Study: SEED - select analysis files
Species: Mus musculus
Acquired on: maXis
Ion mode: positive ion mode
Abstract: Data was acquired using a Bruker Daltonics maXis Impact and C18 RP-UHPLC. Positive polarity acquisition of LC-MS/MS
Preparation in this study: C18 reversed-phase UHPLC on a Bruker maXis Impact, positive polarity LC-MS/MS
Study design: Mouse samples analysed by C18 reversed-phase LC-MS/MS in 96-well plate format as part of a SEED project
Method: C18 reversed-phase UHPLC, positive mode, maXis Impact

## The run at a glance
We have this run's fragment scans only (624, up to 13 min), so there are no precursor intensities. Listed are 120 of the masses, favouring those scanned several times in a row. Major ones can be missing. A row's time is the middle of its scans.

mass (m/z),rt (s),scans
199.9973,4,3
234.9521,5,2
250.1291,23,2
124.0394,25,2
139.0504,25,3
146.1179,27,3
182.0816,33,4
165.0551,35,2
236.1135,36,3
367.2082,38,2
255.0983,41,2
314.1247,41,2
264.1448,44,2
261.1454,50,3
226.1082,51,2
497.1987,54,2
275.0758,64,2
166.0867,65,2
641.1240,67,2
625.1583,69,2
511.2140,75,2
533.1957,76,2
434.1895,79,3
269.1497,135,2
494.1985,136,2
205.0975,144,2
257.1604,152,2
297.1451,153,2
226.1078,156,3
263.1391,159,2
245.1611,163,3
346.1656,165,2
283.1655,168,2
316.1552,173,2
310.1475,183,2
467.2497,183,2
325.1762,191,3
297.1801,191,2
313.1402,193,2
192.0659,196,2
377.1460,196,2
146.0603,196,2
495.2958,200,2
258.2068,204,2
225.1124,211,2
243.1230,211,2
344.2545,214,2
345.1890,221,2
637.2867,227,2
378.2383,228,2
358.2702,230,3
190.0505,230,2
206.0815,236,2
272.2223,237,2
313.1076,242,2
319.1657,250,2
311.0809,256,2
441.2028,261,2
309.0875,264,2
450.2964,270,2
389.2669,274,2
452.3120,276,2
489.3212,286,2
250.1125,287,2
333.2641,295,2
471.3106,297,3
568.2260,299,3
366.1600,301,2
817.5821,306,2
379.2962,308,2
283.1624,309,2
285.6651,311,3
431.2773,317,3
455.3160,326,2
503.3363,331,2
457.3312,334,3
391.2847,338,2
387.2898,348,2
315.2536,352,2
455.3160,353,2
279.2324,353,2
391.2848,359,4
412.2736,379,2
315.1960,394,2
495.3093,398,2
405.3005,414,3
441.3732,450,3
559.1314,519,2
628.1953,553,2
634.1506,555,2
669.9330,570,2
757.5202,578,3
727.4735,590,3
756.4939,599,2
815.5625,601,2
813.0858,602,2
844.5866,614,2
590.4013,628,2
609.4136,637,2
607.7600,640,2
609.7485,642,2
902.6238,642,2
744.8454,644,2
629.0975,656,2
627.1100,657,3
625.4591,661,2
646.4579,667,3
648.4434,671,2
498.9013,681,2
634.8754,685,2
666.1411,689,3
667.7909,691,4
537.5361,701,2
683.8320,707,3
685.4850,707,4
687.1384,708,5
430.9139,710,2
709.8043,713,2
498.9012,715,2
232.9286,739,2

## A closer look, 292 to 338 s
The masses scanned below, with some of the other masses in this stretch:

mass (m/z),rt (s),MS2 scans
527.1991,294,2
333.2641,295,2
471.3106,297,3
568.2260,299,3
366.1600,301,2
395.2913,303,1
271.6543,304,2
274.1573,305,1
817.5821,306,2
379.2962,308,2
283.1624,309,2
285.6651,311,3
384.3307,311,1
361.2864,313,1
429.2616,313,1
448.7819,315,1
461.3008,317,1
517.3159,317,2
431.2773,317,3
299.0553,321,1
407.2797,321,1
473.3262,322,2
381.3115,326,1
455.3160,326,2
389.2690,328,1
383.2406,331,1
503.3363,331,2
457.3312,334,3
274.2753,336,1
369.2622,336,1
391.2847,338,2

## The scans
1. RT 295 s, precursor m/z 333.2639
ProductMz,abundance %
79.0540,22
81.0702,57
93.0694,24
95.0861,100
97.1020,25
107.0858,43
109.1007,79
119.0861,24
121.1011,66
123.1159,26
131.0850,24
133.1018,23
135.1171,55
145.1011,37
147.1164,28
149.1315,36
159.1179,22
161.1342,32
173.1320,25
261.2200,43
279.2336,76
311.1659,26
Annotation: Likely formula C18H36O5 ([M+H]+, ion C18H37O5+). Class: Fatty Acyls.
Annotated peaks:
- m/z 173.1320 C13H17+
- m/z 159.1179 C12H15+
- m/z 147.1164 C11H15+
- m/z 145.1011 C11H13+
- m/z 135.1171 C10H15+
- m/z 133.1018 C10H13+
- m/z 131.0850 C10H11+
- m/z 123.1159 C9H15+
- m/z 121.1011 C9H13+
- m/z 119.0861 C9H11+
- m/z 109.1007 C8H13+
- m/z 107.0858 C8H11+
- m/z 97.1020 C7H13+
- m/z 95.0861 C7H11+
- m/z 93.0694 C7H9+
- m/z 81.0702 C6H9+
- m/z 79.0540 C6H7+

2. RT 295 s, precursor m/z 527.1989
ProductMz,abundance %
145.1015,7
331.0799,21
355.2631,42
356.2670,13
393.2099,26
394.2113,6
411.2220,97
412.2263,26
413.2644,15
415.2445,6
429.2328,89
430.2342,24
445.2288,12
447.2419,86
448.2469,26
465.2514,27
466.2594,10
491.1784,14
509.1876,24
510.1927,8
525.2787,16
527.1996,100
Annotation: Neutral losses: H2O to 509.1876, 2 H2O to 491.1784, SO3 to 447.2419. Small ions: 145.1015 C11H13+. No confident formula. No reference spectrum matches.

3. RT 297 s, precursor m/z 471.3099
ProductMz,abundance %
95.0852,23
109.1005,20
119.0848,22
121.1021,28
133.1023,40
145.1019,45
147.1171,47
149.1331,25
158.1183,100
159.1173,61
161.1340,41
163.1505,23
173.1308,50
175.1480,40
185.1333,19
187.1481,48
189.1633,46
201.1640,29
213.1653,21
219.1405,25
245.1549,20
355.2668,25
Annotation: Composition C29H43O5+; not identified further.
Annotated peaks:
- m/z 201.1640 C15H21+
- m/z 189.1633 C14H21+
- m/z 187.1481 C14H19+
- m/z 185.1333 C14H17+
- m/z 175.1480 C13H19+
- m/z 159.1173 C12H15+
- m/z 149.1331 C11H17+
- m/z 147.1171 C11H15+
- m/z 145.1019 C11H13+
- m/z 121.1021 C9H13+
- m/z 119.0848 C9H11+
- m/z 109.1005 C8H13+
- m/z 95.0852 C7H11+

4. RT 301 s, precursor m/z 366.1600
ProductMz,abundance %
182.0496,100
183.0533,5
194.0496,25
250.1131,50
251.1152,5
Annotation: Likely formula C16H23N5O3S ([M+H]+, ion C16H24N5O3S+). Class: Purine nucleosides.
Annotated peaks:
- m/z 250.1131 C11H16N5S+
- m/z 194.0496 C7H8N5S+
- m/z 182.0496 C6H8N5S+
Chance of each structure for C16H23N5O3S [M+H]+:
- CSc1nc(NCC=C(C)C)c2ncn(C3CC(O)C(CO)O3)c2n1 (in silico): 0.19
- not listed: 0.81

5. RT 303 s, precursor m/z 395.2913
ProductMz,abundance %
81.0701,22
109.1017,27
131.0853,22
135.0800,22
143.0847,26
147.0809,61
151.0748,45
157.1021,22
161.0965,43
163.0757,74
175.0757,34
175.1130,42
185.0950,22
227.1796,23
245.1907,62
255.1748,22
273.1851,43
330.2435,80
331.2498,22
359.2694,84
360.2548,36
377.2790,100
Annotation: Ion formula probably C22H39N2O4+. A better scan would help confirm this.
Annotated peaks:
- m/z 377.2790 C22H37N2O3+
- m/z 360.2548 C22H34NO3+
- m/z 359.2694 C22H35N2O2+
- m/z 330.2435 C21H32NO2+
- m/z 245.1907 C17H25O+
- m/z 175.0757 C11H11O2+
- m/z 163.0757 C10H11O2+
- m/z 161.0965 C11H13O+
- m/z 157.1021 C12H13+
- m/z 151.0748 C9H11O2+
- m/z 147.0809 C10H11O+
- m/z 143.0847 C11H11+
- m/z 135.0800 C9H11O+
- m/z 131.0853 C10H11+
- m/z 109.1017 C8H13+
- m/z 81.0701 C6H9+

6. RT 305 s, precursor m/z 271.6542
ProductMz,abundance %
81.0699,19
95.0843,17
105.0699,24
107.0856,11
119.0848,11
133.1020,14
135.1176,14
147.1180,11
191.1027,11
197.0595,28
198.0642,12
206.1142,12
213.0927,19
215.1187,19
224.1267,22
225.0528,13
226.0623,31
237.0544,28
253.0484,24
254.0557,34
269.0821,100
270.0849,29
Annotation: No confident formula. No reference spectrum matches.

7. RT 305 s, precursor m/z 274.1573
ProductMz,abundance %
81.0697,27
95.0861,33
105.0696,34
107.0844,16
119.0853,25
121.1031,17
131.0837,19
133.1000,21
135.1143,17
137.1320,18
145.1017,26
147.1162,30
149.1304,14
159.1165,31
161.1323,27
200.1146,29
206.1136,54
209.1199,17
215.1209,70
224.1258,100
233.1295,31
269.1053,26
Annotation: Small ions: 159.1165 C12H15+, 145.1017 C11H13+, 137.1320 C10H17+, 119.0853 C9H11+, 105.0696 C8H9+, 95.0861 C7H11+, 81.0697 C6H9+. No confident formula. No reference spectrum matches.

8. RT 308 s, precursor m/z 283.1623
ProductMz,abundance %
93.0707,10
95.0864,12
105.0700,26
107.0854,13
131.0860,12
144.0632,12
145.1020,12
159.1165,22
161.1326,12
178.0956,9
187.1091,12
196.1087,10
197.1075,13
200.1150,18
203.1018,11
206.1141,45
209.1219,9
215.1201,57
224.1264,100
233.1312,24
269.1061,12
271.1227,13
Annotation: No confident formula. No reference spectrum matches.

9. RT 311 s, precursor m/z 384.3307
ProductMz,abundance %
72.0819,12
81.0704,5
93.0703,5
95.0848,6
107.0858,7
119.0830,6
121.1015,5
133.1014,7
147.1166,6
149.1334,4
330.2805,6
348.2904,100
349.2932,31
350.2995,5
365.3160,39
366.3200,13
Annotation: Small ions: 147.1166 C11H15+, 133.1014 C10H13+, 121.1015 C9H13+, 107.0858 C8H11+, 81.0704 C6H9+. No confident formula. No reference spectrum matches.

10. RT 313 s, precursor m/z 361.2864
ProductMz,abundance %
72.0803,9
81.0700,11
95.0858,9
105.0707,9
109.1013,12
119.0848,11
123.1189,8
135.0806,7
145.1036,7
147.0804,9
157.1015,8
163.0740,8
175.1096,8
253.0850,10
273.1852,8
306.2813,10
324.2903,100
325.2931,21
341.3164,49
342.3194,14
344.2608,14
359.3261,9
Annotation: Small ions: 157.1015 C12H13+, 135.0806 C9H11O+, 109.1013 C8H13+, 95.0858 C7H11+, 81.0700 C6H9+, 72.0803 C4H10N+. No confident formula. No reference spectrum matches.

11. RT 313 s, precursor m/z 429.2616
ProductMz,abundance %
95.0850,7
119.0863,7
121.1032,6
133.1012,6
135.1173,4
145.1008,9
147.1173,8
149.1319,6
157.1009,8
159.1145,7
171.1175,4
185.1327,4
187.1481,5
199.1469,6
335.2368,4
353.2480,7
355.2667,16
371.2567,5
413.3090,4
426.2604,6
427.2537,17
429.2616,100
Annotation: Composition C24H38NaO5+; not identified further. Class: Steroids and steroid derivatives.
Annotated peaks:
- m/z 429.2616 C24H38NaO5+ precursor
- m/z 371.2567 C22H36NaO3+
- m/z 353.2480 C24H33O2+
- m/z 335.2368 C24H31O+
- m/z 187.1481 C14H19+
- m/z 185.1327 C14H17+
- m/z 171.1175 C13H15+
- m/z 157.1009 C12H13+
- m/z 149.1319 C11H17+
- m/z 147.1173 C11H15+
- m/z 145.1008 C11H13+
- m/z 135.1173 C10H15+
- m/z 133.1012 C10H13+
- m/z 119.0863 C9H11+
- m/z 95.0850 C7H11+

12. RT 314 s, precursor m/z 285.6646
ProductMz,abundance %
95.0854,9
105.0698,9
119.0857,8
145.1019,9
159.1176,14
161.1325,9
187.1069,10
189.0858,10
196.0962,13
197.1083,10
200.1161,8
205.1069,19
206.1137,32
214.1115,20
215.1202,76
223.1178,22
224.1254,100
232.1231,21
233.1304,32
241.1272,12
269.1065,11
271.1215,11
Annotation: No confident formula. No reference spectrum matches.

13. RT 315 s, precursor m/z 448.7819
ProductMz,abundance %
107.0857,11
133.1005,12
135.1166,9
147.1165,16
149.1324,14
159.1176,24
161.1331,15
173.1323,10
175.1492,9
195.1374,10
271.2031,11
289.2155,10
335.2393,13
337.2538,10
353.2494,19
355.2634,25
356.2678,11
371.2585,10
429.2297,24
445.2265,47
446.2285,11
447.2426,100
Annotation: Small ions: 173.1323 C13H17+, 161.1331 C12H17+, 149.1324 C11H17+, 147.1165 C11H15+, 135.1166 C10H15+, 107.0857 C8H11+. No confident formula. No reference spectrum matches.

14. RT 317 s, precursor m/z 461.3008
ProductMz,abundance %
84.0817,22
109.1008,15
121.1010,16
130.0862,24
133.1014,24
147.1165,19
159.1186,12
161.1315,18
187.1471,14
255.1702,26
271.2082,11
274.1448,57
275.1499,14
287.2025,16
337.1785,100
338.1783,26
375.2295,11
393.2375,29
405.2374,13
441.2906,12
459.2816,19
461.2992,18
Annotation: Neutral losses: C4H8 to 405.2374, C5H8 to 393.2375. Small ions: 147.1165 C11H15+, 133.1014 C10H13+, 130.0862 C6H12NO2+, 121.1010 C9H13+, 109.1008 C8H13+. No confident formula. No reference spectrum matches.

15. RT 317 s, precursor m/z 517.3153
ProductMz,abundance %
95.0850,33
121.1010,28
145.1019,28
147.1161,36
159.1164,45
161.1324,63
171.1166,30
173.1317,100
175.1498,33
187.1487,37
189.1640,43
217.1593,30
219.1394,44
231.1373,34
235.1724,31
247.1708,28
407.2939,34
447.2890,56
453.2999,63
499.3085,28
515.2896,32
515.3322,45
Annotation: Likely formula C30H44O7 ([M+H]+, ion C30H45O7+).
Annotated peaks:
- m/z 453.2999 C29H41O4+
- m/z 407.2939 C28H39O2+
- m/z 231.1373 C15H19O2+
- m/z 217.1593 C15H21O+
- m/z 189.1640 C14H21+
- m/z 187.1487 C14H19+
- m/z 173.1317 C13H17+
- m/z 171.1166 C13H15+
- m/z 161.1324 C12H17+
- m/z 159.1164 C12H15+
- m/z 147.1161 C11H15+
- m/z 145.1019 C11H13+
- m/z 121.1010 C9H13+
- m/z 95.0850 C7H11+

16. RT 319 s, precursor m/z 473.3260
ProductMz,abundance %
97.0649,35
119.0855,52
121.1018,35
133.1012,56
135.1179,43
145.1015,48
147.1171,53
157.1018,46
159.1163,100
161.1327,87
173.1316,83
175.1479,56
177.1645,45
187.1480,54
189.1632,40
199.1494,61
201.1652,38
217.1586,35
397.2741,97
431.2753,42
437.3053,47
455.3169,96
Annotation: Composition C29H45O5+; not identified further.
Annotated peaks:
- m/z 455.3169 C29H43O4+
- m/z 437.3053 C29H41O3+
- m/z 397.2741 C26H37O3+
- m/z 217.1586 C15H21O+
- m/z 189.1632 C14H21+
- m/z 187.1480 C14H19+
- m/z 177.1645 C13H21+
- m/z 175.1479 C13H19+
- m/z 173.1316 C13H17+
- m/z 161.1327 C12H17+
- m/z 159.1163 C12H15+
- m/z 157.1018 C12H13+
- m/z 147.1171 C11H15+
- m/z 145.1015 C11H13+
- m/z 133.1012 C10H13+
- m/z 121.1018 C9H13+
- m/z 119.0855 C9H11+
- m/z 97.0649 C6H9O+

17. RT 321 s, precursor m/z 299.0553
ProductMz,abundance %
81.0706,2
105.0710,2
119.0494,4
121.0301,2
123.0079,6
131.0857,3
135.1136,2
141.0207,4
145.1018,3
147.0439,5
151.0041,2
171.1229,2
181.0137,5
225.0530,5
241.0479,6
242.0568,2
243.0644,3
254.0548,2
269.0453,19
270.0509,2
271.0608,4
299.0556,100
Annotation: Tentatively Irilone, O=c1c(-c2ccc(O)cc2)coc2cc3c(c(O)c12)OCO3 (C16H10O6, [M+H]+). Class: Isoflavonoids.
Annotated peaks:
- m/z 299.0556 C16H11O6+ precursor
- m/z 271.0608 C15H11O5+
- m/z 269.0453 C15H9O5+
- m/z 243.0644 C14H11O4+
- m/z 242.0568 C14H10O4+•
- m/z 181.0137 C8H5O5+
- m/z 147.0439 C9H7O2+
- m/z 119.0494 C8H7O+
Chance of each structure for C16H10O6 [M+H]+:
- Irilone, O=c1c(-c2ccc(O)cc2)coc2cc3c(c(O)c12)OCO3: 0.62
- 8,9-dihydroxy-7-phenyl-[1,3]dioxolo[4,5-g]chromen-6-one, O=c1oc2cc3c(c(O)c2c(O)c1-c1ccccc1)OCO3: 0.03
- not listed: 0.35

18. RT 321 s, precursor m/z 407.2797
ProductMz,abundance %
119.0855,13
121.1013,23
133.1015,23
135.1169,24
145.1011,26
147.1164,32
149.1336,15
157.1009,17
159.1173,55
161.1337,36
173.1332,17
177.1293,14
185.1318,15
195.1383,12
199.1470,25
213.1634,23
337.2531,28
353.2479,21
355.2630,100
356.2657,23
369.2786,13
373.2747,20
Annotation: Composition C24H39O5+; not identified further. Class: Steroids and steroid derivatives.
Annotated peaks:
- m/z 353.2479 C24H33O2+
- m/z 213.1634 C16H21+
- m/z 195.1383 C12H19O2+
- m/z 185.1318 C14H17+
- m/z 173.1332 C13H17+
- m/z 159.1173 C12H15+
- m/z 157.1009 C12H13+
- m/z 147.1164 C11H15+
- m/z 145.1011 C11H13+
- m/z 135.1169 C10H15+
- m/z 133.1015 C10H13+
- m/z 121.1013 C9H13+
- m/z 119.0855 C9H11+

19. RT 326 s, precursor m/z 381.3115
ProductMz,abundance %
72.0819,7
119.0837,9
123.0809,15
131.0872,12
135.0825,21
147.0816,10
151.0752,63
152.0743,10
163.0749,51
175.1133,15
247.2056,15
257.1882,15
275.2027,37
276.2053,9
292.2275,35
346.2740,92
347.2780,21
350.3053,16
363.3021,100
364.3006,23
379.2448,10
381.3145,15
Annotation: Ion formula probably C22H41N2O3+.
Annotated peaks:
- m/z 381.3145 C22H41N2O3+ precursor
- m/z 363.3021 C22H39N2O2+
- m/z 346.2740 C22H36NO2+
- m/z 292.2275 C18H30NO2+
- m/z 247.2056 C17H27O+
- m/z 163.0749 C10H11O2+
- m/z 151.0752 C9H11O2+
- m/z 123.0809 C8H11O+

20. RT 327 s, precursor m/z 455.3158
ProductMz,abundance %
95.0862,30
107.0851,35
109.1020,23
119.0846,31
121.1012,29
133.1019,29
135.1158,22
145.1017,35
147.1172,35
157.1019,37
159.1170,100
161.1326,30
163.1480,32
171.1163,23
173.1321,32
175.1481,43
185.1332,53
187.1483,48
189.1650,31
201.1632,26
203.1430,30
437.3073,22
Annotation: Composition C29H43O4+; not identified further.
Annotated peaks:
- m/z 203.1430 C14H19O+
- m/z 201.1632 C15H21+
- m/z 187.1483 C14H19+
- m/z 185.1332 C14H17+
- m/z 175.1481 C13H19+
- m/z 173.1321 C13H17+
- m/z 171.1163 C13H15+
- m/z 163.1480 C12H19+
- m/z 161.1326 C12H17+
- m/z 159.1170 C12H15+
- m/z 157.1019 C12H13+
- m/z 147.1172 C11H15+
- m/z 145.1017 C11H13+
- m/z 133.1019 C10H13+
- m/z 121.1012 C9H13+
- m/z 119.0846 C9H11+
- m/z 109.1020 C8H13+
- m/z 107.0851 C8H11+
- m/z 95.0862 C7H11+

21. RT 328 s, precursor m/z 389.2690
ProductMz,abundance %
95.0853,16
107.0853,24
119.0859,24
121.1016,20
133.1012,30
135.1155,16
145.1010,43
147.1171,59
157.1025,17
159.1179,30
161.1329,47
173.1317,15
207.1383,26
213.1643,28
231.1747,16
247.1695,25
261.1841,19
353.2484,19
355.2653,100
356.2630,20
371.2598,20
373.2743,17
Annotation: Composition C24H37O4+; not identified further.
Annotated peaks:
- m/z 353.2484 C24H33O2+
- m/z 261.1841 C17H25O2+
- m/z 247.1695 C16H23O2+
- m/z 231.1747 C16H23O+
- m/z 213.1643 C16H21+
- m/z 207.1383 C13H19O2+
- m/z 173.1317 C13H17+
- m/z 161.1329 C12H17+
- m/z 147.1171 C11H15+
- m/z 145.1010 C11H13+
- m/z 133.1012 C10H13+
- m/z 121.1016 C9H13+
- m/z 119.0859 C9H11+
- m/z 107.0853 C8H11+
- m/z 95.0853 C7H11+

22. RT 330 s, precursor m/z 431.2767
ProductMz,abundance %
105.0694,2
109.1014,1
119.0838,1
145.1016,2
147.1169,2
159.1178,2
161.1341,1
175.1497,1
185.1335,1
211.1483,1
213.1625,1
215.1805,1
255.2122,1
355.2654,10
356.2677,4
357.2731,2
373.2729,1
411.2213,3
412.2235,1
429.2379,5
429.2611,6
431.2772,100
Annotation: Composition C24H40NaO5+; not identified further.

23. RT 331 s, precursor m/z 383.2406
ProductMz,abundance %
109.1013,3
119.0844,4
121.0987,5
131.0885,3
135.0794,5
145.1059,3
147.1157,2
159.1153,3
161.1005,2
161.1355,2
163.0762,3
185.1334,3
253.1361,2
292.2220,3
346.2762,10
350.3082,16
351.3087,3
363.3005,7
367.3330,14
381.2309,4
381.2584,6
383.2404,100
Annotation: Small ions: 109.1013 C8H13+. No confident formula. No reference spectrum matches.

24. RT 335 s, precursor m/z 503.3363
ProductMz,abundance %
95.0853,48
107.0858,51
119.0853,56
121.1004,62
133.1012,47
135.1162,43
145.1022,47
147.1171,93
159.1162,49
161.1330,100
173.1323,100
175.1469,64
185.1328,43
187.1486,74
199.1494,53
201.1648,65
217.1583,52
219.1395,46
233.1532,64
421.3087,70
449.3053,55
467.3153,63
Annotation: C30H46O6, [M+H]+: ilexgeninA or an isomer (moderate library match). CC12CCC3(C(=O)O)CCC(C)C(C)(O)C3C1=CCC1C3(C)CCC(O)C(C)(C(=O)O)C3CCC12C.
Annotated peaks:
- m/z 467.3153 C30H43O4+
- m/z 421.3087 C29H41O2+
- m/z 201.1648 C15H21+
- m/z 187.1486 C14H19+
- m/z 185.1328 C14H17+
- m/z 173.1323 C13H17+
- m/z 161.1330 C12H17+
- m/z 159.1162 C12H15+
- m/z 147.1171 C11H15+
- m/z 145.1022 C11H13+
- m/z 135.1162 C10H15+
- m/z 133.1012 C10H13+
- m/z 121.1004 C9H13+
- m/z 119.0853 C9H11+
- m/z 107.0858 C8H11+
- m/z 95.0853 C7H11+

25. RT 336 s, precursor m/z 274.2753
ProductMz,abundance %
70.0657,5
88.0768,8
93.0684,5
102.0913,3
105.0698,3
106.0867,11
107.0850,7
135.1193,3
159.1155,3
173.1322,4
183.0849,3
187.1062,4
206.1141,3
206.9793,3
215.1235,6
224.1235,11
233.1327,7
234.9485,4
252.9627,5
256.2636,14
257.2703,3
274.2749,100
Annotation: Composition C16H36NO2+; not identified further. A better scan would help confirm this.

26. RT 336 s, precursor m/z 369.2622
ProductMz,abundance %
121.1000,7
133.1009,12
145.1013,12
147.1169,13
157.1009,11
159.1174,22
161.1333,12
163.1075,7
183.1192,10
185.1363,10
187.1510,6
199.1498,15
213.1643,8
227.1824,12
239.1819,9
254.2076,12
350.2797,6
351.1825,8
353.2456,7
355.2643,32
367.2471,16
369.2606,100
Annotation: Small ions: 163.1075 C6H15N2O3+, 159.1174 C12H15+, 157.1009 C12H13+, 147.1169 C11H15+, 145.1013 C11H13+, 133.1009 C10H13+. No confident formula. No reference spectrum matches.

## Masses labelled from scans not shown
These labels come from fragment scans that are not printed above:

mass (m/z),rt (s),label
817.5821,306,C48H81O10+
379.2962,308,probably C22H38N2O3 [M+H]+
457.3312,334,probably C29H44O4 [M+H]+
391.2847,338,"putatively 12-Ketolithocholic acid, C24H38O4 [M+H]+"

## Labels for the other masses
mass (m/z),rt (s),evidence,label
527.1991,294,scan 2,unknown
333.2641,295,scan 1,probably C18H36O5 [M+H]+
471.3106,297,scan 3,C29H43O5+
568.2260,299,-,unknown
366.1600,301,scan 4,probably C16H23N5O3S [M+H]+
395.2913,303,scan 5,tentatively C22H39N2O4+
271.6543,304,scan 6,unknown
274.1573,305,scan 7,unknown
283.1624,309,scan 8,unknown
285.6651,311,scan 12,unknown
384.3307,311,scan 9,unknown
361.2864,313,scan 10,unknown
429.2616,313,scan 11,C24H38NaO5+
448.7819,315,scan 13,unknown
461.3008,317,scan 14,unknown
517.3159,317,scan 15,probably C30H44O7 [M+H]+
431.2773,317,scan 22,probably C24H40NaO5+
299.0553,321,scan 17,"tentatively Irilone, C16H10O6 [M+H]+"
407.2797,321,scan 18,C24H39O5+
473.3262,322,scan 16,C29H45O5+
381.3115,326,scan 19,tentatively C22H41N2O3+
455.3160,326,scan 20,C29H43O4+
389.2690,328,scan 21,C24H37O4+
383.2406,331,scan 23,unknown
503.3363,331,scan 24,"tentatively ilexgeninA or an isomer, C30H46O6 [M+H]+"
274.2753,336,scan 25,probably C16H36NO2+
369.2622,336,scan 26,unknown